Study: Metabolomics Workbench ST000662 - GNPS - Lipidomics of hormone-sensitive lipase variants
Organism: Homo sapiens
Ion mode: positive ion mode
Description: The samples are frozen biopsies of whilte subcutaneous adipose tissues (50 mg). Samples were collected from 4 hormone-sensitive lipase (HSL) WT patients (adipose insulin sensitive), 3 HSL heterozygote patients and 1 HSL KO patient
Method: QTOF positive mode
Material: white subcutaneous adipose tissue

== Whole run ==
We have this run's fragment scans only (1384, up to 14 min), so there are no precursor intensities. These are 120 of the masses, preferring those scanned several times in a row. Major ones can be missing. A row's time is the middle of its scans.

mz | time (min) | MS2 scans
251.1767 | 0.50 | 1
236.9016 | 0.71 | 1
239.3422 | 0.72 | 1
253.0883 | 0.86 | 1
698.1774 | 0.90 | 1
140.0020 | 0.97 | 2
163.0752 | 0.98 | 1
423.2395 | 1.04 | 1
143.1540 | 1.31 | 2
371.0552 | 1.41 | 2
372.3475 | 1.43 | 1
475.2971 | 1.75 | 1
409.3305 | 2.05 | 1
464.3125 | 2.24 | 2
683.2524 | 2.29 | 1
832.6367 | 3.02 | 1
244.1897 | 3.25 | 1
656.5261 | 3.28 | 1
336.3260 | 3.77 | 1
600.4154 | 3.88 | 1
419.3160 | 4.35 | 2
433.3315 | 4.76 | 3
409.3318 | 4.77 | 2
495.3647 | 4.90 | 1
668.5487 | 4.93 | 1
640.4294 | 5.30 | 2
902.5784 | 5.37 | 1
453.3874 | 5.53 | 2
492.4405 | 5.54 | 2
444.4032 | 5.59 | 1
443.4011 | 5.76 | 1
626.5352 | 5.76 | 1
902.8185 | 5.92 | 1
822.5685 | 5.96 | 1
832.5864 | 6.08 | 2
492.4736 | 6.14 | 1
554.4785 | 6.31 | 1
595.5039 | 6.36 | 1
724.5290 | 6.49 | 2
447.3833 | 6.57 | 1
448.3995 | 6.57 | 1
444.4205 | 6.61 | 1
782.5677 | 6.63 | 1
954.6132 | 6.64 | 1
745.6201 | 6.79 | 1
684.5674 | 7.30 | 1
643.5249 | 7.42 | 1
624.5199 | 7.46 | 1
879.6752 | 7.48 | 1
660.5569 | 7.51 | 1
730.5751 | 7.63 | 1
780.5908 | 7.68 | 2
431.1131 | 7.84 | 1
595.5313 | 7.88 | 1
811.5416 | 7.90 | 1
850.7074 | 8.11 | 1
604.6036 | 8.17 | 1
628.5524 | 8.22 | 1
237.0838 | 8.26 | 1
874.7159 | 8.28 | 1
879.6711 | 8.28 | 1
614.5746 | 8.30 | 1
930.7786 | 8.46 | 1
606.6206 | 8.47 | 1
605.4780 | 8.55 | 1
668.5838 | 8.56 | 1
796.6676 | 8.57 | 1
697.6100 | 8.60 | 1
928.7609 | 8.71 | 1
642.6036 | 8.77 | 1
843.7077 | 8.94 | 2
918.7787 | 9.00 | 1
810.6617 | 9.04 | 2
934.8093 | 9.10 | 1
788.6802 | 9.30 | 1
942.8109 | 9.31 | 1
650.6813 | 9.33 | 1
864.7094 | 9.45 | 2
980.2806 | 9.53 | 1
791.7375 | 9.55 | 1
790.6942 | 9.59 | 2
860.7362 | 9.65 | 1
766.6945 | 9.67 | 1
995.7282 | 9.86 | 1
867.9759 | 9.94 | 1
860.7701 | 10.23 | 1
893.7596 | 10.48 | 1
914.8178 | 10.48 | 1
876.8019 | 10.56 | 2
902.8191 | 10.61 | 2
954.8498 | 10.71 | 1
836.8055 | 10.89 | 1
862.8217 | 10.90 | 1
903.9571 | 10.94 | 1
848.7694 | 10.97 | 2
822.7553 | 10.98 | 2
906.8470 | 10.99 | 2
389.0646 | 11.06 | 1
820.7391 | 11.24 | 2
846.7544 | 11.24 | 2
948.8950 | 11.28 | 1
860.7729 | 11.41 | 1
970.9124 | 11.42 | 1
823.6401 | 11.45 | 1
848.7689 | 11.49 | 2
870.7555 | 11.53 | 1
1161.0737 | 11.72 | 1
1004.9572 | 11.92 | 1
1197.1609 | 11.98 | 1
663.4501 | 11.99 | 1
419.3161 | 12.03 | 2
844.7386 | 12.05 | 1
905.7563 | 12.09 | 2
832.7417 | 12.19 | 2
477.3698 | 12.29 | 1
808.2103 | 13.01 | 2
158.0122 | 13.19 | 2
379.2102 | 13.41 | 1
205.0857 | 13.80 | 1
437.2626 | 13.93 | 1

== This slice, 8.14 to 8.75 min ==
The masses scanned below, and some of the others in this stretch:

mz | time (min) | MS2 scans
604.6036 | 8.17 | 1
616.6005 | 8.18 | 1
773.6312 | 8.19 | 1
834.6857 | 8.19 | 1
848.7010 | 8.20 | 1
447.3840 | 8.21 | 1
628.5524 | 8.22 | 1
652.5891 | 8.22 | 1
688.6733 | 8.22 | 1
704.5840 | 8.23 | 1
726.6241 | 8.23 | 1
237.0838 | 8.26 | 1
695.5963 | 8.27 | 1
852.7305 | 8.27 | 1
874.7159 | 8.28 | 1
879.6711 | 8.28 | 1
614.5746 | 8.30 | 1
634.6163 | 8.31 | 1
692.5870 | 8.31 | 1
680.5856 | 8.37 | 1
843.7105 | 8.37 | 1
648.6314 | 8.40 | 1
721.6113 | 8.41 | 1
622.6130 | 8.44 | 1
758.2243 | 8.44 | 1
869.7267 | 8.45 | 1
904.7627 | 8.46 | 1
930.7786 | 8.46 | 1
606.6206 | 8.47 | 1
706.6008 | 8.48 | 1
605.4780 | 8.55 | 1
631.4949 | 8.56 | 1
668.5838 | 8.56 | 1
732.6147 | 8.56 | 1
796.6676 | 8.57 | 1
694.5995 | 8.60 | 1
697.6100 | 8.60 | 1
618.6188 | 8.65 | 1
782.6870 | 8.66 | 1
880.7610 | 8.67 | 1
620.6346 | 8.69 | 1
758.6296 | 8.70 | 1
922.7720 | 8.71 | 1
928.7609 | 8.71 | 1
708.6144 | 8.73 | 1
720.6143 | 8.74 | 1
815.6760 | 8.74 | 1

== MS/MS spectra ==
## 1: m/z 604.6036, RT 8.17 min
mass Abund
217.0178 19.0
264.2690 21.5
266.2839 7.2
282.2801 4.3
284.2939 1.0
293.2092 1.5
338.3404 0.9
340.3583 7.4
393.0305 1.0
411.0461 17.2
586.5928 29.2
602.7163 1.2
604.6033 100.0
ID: Fragments are those of a ceramide. Mass fits Cer 18:1;O2/22:0, C40H79NO3, as [M+H-H2O]+. Double-bond positions are not determined.
Annotated peaks: 604.6033: precursor; 586.5928: C40H76NO+ loss of H2O; 340.3583: C22H46NO+; 282.2801: C18H36NO+; 266.2839: C18H36N+; 264.2690: C18H34N+

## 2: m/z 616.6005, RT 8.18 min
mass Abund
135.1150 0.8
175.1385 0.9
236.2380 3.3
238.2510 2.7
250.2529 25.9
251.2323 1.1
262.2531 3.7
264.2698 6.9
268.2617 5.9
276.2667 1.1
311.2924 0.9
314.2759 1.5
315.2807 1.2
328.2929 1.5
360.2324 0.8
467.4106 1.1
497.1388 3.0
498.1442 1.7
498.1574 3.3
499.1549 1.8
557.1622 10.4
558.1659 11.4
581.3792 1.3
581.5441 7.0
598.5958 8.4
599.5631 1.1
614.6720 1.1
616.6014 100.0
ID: Ion C41H78NO2+, likely [M+H-H2O]+ of C41H79NO3; structure open. (p = 0.85). Likely class: Sphingolipids. This scan alone may not settle the call.
Annotated peaks: 616.6014: precursor; 598.5958: C41H76NO+ loss of H2O; 264.2698: C18H34N+; 262.2531: C18H32N+; 250.2529: C17H32N+; 236.2380: C16H30N+

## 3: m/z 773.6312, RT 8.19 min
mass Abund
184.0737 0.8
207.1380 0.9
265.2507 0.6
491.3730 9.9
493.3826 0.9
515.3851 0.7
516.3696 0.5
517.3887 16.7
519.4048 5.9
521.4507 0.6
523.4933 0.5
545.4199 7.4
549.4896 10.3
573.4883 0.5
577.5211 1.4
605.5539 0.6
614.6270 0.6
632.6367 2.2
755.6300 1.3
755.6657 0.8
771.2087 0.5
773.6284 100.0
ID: Ion formula probably C48H85O7+. This ion alone may not settle the call. (p = 0.83).
Annotated peaks: 773.6284: precursor; 577.5211: C37H69O4+; 549.4896: C35H65O4+; 545.4199: C34H57O5+; 519.4048: C32H55O5+; 517.3887: C32H53O5+; 491.3730: C30H51O5+; 207.1380: C13H19O2+

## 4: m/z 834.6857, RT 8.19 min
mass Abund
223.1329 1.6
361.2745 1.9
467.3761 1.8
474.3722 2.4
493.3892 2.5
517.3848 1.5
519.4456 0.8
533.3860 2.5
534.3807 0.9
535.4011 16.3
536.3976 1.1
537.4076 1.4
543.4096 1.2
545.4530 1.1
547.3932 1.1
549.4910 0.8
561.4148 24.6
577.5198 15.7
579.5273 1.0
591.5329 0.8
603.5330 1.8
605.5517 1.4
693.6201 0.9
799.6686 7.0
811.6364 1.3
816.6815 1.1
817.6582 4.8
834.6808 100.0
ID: Ion formula probably C50H92NO8+. (p = 0.59). Likely class: Glycerolipids.
Annotated peaks: 834.6808: precursor; 817.6582: C50H89O8+ loss of NH3; 799.6686: C50H89NO6+•; 605.5517: C39H73O4+; 603.5330: C39H71O4+; 577.5198: C37H69O4+; 561.4148: C34H57O6+; 545.4530: C35H61O4+; 536.3976: C31H54NO6+; 535.4011: C32H55O6+; 533.3860: C32H53O6+; 493.3892: C30H53O5+; 467.3761: C28H51O5+; 361.2745: C23H37O3+; 223.1329: C13H19O3+

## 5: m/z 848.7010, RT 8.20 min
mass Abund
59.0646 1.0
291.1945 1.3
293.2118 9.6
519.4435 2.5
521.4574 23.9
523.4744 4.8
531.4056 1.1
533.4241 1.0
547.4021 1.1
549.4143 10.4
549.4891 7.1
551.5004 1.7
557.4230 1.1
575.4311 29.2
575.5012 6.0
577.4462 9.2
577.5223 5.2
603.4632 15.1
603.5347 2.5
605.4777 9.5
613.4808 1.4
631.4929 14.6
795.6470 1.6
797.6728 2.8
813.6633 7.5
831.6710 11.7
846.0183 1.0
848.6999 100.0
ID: Ion formula probably C51H94NO8+.
Annotated peaks: 848.6999: precursor; 831.6710: C51H91O8+ loss of NH3; 813.6633: C51H89O7+ loss of H2O + NH3; 795.6470: C51H87O6+ loss of 2 H2O + NH3; 631.4929: C39H67O6+; 605.4777: C37H65O6+; 603.5347: C39H71O4+; 603.4632: C37H63O6+; 577.5223: C37H69O4+; 577.4462: C35H61O6+; 575.5012: C37H67O4+; 575.4311: C35H59O6+; 551.5004: C35H67O4+; 549.4891: C35H65O4+; 549.4143: C33H57O6+; 523.4744: C33H63O4+; 521.4574: C33H61O4+; 519.4435: C33H59O4+; 293.2118: C18H29O3+; 291.1945: C18H27O3+

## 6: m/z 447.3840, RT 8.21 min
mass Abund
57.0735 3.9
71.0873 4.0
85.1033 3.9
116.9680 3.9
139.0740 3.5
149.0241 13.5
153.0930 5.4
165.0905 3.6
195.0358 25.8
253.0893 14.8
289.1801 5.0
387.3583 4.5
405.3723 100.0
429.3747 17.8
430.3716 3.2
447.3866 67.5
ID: Precursor loses H2O to 429.3747, C2H2O to 405.3723. Tentative formulas, best first: C29H51O3+, score 0.94. If right, neutral C29H50O3, [M+H]+. Assuming C29H51O3+: fragment formulas: 429.3747 C29H49O2+, 405.3723 C27H49O2+. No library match.

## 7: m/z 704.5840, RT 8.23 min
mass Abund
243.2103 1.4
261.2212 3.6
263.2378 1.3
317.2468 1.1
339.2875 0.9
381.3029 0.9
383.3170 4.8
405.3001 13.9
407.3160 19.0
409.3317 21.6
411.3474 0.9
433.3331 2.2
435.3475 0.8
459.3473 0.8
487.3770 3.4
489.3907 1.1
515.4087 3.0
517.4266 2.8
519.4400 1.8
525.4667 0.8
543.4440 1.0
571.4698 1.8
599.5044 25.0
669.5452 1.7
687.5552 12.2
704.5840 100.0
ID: Ion C43H78NO6+, likely [M+NH4]+ of C43H74O6; structure open. (p = 0.95). Likely class: Glycerolipids.
Annotated peaks: 704.5840: precursor; 687.5552: C43H75O6+ loss of NH3; 669.5452: C43H73O5+ loss of H2O + NH3; 599.5044: C39H67O4+; 571.4698: C37H63O4+; 519.4400: C33H59O4+; 517.4266: C33H57O4+; 515.4087: C33H55O4+; 489.3907: C31H53O4+; 487.3770: C31H51O4+; 433.3331: C27H45O4+; 409.3317: C25H45O4+; 407.3160: C25H43O4+; 405.3001: C25H41O4+; 383.3170: C23H43O4+; 317.2468: C21H33O2+; 263.2378: C18H31O+; 261.2212: C18H29O+; 243.2103: C18H27+

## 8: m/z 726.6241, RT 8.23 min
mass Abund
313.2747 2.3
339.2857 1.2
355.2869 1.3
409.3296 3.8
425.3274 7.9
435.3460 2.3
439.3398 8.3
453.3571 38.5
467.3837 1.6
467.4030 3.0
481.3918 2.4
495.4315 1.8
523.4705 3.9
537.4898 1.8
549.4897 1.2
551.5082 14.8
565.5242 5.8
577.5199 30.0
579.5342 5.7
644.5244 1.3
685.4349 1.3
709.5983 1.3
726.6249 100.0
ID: Ion formula probably C43H84NO7+.
Annotated peaks: 726.6249: precursor; 579.5342: C37H71O4+; 577.5199: C37H69O4+; 537.4898: C34H65O4+; 523.4705: C33H63O4+; 481.3918: C29H53O5+; 453.3571: C27H49O5+; 439.3398: C26H47O5+; 425.3274: C25H45O5+; 409.3296: C25H45O4+; 313.2747: C19H37O3+

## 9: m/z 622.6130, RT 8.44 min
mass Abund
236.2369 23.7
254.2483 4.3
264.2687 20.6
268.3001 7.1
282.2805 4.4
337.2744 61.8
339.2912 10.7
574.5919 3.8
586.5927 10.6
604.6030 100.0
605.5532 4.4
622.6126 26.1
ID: Ion C40H80NO3+, likely [M+H]+ of C40H79NO3; structure open. (p = 0.92). Likely class: Sphingolipids.
Annotated peaks: 622.6126: precursor; 604.6030: C40H78NO2+ loss of H2O; 586.5927: C40H76NO+ loss of 2 H2O; 339.2912: C21H39O3+; 337.2744: C21H37O3+; 282.2805: C18H36NO+; 268.3001: C18H38N+; 264.2687: C18H34N+; 254.2483: C16H32NO+; 236.2369: C16H30N+

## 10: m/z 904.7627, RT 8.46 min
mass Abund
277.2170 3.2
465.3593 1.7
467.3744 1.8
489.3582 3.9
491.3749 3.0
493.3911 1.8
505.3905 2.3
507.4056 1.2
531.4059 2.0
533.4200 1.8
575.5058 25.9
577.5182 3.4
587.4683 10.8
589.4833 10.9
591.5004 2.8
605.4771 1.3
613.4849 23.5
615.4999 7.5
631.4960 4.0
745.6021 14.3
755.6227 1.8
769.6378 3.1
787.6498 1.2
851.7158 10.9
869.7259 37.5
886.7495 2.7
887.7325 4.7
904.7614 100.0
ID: Ion C55H102NO8+, likely [M+NH4]+ of C55H98O8; structure open. (p = 0.97). Likely class: Glycerolipids.
Annotated peaks: 904.7614: precursor; 887.7325: C55H99O8+ loss of NH3; 886.7495: C55H100NO7+ loss of H2O; 869.7259: C55H97O7+ loss of H2O + NH3; 851.7158: C55H95O6+ loss of 2 H2O + NH3; 745.6021: C46H81O7+; 631.4960: C39H67O6+; 615.4999: C39H67O5+; 591.5004: C37H67O5+; 589.4833: C37H65O5+; 587.4683: C37H63O5+; 577.5182: C37H69O4+; 575.5058: C37H67O4+; 533.4200: C33H57O5+; 531.4059: C33H55O5+; 505.3905: C31H53O5+; 493.3911: C30H53O5+; 491.3749: C30H51O5+; 489.3582: C30H49O5+; 467.3744: C28H51O5+; 465.3593: C28H49O5+; 277.2170: C18H29O2+

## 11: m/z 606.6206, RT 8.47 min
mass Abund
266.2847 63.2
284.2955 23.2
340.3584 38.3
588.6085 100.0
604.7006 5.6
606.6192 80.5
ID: Composition C40H80NO2+; not identified further. (p = 1.00). Likely class: Sphingolipids.
Annotated peaks: 606.6192: precursor; 588.6085: C40H78NO+ loss of H2O; 340.3584: C22H46NO+; 284.2955: C18H38NO+; 266.2847: C18H36N+

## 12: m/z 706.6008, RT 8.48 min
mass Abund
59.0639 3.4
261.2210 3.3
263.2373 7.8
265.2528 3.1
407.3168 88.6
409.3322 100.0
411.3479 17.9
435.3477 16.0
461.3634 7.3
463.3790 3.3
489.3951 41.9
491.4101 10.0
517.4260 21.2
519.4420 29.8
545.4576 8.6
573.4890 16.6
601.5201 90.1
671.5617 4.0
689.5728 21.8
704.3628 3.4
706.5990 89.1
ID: Lipid: TG 40:3 (C43H76O6, [M+NH4]+).
Annotated peaks: 706.5990: precursor; 689.5728: C43H77O6+ loss of NH3; 601.5201: C39H69O4+; 573.4890: C37H65O4+; 545.4576: C35H61O4+; 519.4420: C33H59O4+; 517.4260: C33H57O4+; 491.4101: C31H55O4+; 489.3951: C31H53O4+; 461.3634: C29H49O4+; 435.3477: C27H47O4+; 411.3479: C25H47O4+; 409.3322: C25H45O4+; 407.3168: C25H43O4+; 263.2373: C18H31O+

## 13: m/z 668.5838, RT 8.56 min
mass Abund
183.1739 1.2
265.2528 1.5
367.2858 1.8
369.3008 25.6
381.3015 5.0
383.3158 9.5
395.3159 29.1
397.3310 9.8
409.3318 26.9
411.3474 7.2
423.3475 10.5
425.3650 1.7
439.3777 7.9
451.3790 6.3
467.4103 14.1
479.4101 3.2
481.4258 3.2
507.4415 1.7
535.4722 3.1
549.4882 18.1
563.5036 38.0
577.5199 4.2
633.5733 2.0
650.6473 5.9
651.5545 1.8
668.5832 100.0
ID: [M+NH4]+ of TG 37:1, C40H74O6 (rule-based lipid annotation).
Annotated peaks: 668.5832: precursor; 651.5545: C40H75O6+ loss of NH3; 577.5199: C37H69O4+ loss of C3H9NO2; 563.5036: C36H67O4+; 549.4882: C35H65O4+; 535.4722: C34H63O4+; 507.4415: C32H59O4+; 481.4258: C30H57O4+; 479.4101: C30H55O4+; 467.4103: C29H55O4+; 451.3790: C28H51O4+; 439.3777: C27H51O4+; 425.3650: C26H49O4+; 423.3475: C26H47O4+; 411.3474: C25H47O4+; 409.3318: C25H45O4+; 397.3310: C24H45O4+; 395.3159: C24H43O4+; 383.3158: C23H43O4+; 381.3015: C23H41O4+; 369.3008: C22H41O4+; 367.2858: C22H39O4+; 265.2528: C18H33O+

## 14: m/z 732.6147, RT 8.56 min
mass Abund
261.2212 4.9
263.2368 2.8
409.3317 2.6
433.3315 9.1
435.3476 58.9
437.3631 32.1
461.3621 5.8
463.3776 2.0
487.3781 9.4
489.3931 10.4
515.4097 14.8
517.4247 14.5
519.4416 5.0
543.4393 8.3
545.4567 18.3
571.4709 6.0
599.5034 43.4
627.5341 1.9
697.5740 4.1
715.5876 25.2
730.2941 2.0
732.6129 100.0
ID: Lipid: TG 42:4 (C45H78O6, [M+NH4]+).
Annotated peaks: 732.6129: precursor; 715.5876: C45H79O6+ loss of NH3; 697.5740: C45H77O5+ loss of H2O + NH3; 599.5034: C39H67O4+; 571.4709: C37H63O4+; 545.4567: C35H61O4+; 543.4393: C35H59O4+; 519.4416: C33H59O4+; 517.4247: C33H57O4+; 515.4097: C33H55O4+; 489.3931: C31H53O4+; 487.3781: C31H51O4+; 461.3621: C29H49O4+; 437.3631: C27H49O4+; 435.3476: C27H47O4+; 433.3315: C27H45O4+; 409.3317: C25H45O4+; 263.2368: C18H31O+; 261.2212: C18H29O+

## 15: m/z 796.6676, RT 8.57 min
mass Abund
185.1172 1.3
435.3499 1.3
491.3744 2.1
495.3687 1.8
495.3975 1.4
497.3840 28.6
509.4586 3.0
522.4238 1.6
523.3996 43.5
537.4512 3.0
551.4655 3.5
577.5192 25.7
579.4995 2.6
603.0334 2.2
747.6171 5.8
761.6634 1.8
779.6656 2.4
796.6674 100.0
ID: Ion C47H90NO8+, likely [M+NH4]+ of C47H86O8; structure open. (p = 0.94). Likely class: Glycerolipids.
Annotated peaks: 796.6674: precursor; 747.6171: C46H83O7+; 579.4995: C36H67O5+; 577.5192: C37H69O4+; 551.4655: C34H63O5+; 537.4512: C33H61O5+; 523.3996: C31H55O6+; 509.4586: C32H61O4+; 497.3840: C29H53O6+; 495.3687: C29H51O6+
Possible structures for C47H86O8 [M+NH4]+ (probability): 10% CCCCCCCCC=CCCCCCCCC(=O)OCC(COC(=O)CCCCCCCCCCCCCCC)OC(=O)CCCCCCCC(=O)OC (in silico); 8% CCCCCCCCC=CCCCCCCCC(=O)OC(COC(=O)CCCCCCCCCCCCCCC)COC(=O)CCCCCCCC(=O)OC (in silico); 82% none of these

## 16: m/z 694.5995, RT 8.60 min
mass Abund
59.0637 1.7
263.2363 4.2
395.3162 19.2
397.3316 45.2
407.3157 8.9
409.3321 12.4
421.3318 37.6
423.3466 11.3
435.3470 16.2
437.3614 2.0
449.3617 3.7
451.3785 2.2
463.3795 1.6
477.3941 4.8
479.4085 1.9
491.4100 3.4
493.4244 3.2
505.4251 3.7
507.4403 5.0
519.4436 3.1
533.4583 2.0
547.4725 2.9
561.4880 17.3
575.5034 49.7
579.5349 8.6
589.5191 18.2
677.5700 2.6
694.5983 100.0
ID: triacylglycerol; TG 39:2; C42H76O6; [M+NH4]+.
Annotated peaks: 694.5983: precursor; 677.5700: C42H77O6+ loss of NH3; 589.5191: C38H69O4+; 579.5349: C37H71O4+; 575.5034: C37H67O4+; 561.4880: C36H65O4+; 547.4725: C35H63O4+; 519.4436: C33H59O4+; 507.4403: C32H59O4+; 505.4251: C32H57O4+; 493.4244: C31H57O4+; 491.4100: C31H55O4+; 477.3941: C30H53O4+; 451.3785: C28H51O4+; 449.3617: C28H49O4+; 437.3614: C27H49O4+; 435.3470: C27H47O4+; 423.3466: C26H47O4+; 421.3318: C26H45O4+; 409.3321: C25H45O4+; 407.3157: C25H43O4+; 397.3316: C24H45O4+; 395.3162: C24H43O4+; 263.2363: C18H31O+

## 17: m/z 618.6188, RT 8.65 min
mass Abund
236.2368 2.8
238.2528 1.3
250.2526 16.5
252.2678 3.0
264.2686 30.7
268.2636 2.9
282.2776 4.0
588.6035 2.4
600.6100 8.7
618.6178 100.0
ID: Fragments are those of a ceramide. Mass fits Cer 41:1;O2, C41H81NO3, as [M+H-H2O]+.
Annotated peaks: 618.6178: precursor; 600.6100: C41H78NO+ loss of H2O; 282.2776: C18H36NO+; 268.2636: C17H34NO+; 264.2686: C18H34N+; 252.2678: C17H34N+; 250.2526: C17H32N+; 238.2528: C16H32N+; 236.2368: C16H30N+

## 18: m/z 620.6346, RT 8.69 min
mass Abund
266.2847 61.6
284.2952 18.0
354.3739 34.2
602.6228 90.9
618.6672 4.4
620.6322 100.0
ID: Composition C41H82NO2+; not identified further. (p = 1.00). Likely class: Sphingolipids.
Annotated peaks: 620.6322: precursor; 602.6228: C41H80NO+ loss of H2O; 354.3739: C23H48NO+; 284.2952: C18H38NO+; 266.2847: C18H36N+

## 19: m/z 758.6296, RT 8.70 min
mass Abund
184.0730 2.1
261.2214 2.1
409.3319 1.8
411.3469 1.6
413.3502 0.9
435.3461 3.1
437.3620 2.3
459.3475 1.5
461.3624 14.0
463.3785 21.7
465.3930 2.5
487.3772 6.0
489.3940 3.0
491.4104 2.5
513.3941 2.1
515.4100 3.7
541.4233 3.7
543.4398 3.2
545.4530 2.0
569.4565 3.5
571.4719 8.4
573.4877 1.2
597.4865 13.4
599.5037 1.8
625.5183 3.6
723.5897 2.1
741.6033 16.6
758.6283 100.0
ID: Lipid: TG 44:5 (C47H80O6, [M+NH4]+). Only the total of carbons and double bonds is known.
Annotated peaks: 758.6283: precursor; 741.6033: C47H81O6+ loss of NH3; 723.5897: C47H79O5+ loss of H2O + NH3; 625.5183: C41H69O4+; 599.5037: C39H67O4+; 597.4865: C39H65O4+; 573.4877: C37H65O4+; 571.4719: C37H63O4+; 569.4565: C37H61O4+; 545.4530: C35H61O4+; 543.4398: C35H59O4+; 541.4233: C35H57O4+; 515.4100: C33H55O4+; 513.3941: C33H53O4+; 491.4104: C31H55O4+; 489.3940: C31H53O4+; 487.3772: C31H51O4+; 465.3930: C29H53O4+; 463.3785: C29H51O4+; 461.3624: C29H49O4+; 459.3475: C29H47O4+; 437.3620: C27H49O4+; 435.3461: C27H47O4+; 411.3469: C25H47O4+; 409.3319: C25H45O4+; 261.2214: C18H29O+

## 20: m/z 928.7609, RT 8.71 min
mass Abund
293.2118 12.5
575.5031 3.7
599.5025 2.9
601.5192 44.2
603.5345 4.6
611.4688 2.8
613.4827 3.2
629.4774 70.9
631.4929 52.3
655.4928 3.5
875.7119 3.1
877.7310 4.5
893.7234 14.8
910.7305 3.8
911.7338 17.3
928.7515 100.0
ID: Composition C55H103NNaO8+; not identified further. This ion alone may not settle the call. (p = 0.95).
Annotated peaks: 928.7515: precursor; 911.7338: C55H100NaO8+ loss of NH3; 655.4928: C39H68NaO6+; 629.4774: C37H66NaO6+; 613.4827: C37H66NaO5+; 293.2118: C18H29O3+

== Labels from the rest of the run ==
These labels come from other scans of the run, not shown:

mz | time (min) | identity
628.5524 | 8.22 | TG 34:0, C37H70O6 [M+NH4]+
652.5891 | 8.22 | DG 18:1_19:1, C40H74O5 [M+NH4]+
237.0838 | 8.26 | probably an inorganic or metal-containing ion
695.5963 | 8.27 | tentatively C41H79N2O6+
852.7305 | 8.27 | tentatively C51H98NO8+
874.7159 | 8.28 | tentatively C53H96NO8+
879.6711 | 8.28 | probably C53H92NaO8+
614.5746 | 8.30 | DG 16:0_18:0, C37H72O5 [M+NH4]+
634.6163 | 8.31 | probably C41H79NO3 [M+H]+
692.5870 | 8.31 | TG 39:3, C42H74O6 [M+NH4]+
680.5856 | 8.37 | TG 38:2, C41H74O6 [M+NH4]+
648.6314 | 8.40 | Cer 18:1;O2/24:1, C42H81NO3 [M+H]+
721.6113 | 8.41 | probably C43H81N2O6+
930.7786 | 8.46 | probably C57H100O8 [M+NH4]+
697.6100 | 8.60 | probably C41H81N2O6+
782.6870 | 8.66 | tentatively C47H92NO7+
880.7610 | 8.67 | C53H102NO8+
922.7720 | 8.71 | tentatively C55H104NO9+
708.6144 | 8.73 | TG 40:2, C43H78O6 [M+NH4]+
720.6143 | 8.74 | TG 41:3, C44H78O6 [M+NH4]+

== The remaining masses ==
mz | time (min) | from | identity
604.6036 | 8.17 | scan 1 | Cer 18:1;O2/22:0, C40H79NO3 [M+H-H2O]+
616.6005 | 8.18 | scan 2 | probably C41H79NO3 [M+H-H2O]+
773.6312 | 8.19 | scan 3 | tentatively C48H85O7+
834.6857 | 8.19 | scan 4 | tentatively C50H92NO8+
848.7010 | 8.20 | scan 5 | tentatively C51H94NO8+
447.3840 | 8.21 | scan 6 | unlabelled
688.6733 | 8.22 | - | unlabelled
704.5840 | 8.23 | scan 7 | probably C43H74O6 [M+NH4]+
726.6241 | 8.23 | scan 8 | tentatively C43H84NO7+
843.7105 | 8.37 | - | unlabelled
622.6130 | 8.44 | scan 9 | probably C40H79NO3 [M+H]+
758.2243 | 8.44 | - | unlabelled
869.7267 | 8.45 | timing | probably [M+H-H2O]+ of the molecule that gives 904.7627 (C55H98O8)
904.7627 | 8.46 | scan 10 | probably C55H98O8 [M+NH4]+
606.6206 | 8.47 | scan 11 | C40H80NO2+
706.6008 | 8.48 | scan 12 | TG 40:3, C43H76O6 [M+NH4]+
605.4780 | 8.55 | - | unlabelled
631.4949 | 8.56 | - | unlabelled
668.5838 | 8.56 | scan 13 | TG 37:1, C40H74O6 [M+NH4]+
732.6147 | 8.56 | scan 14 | TG 42:4, C45H78O6 [M+NH4]+
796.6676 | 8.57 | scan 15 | probably C47H86O8 [M+NH4]+
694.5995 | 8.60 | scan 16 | TG 39:2, C42H76O6 [M+NH4]+
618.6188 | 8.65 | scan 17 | Cer 41:1;O2, C41H81NO3 [M+H-H2O]+
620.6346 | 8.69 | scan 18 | C41H82NO2+
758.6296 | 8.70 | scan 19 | TG 44:5, C47H80O6 [M+NH4]+
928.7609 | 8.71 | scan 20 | probably C55H103NNaO8+
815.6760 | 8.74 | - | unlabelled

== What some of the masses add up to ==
- At 8.46 min, 2 masses probably come from one molecule, C55H98O8: 904.7627 [M+NH4]+ and 869.7267 [M+H-H2O]+.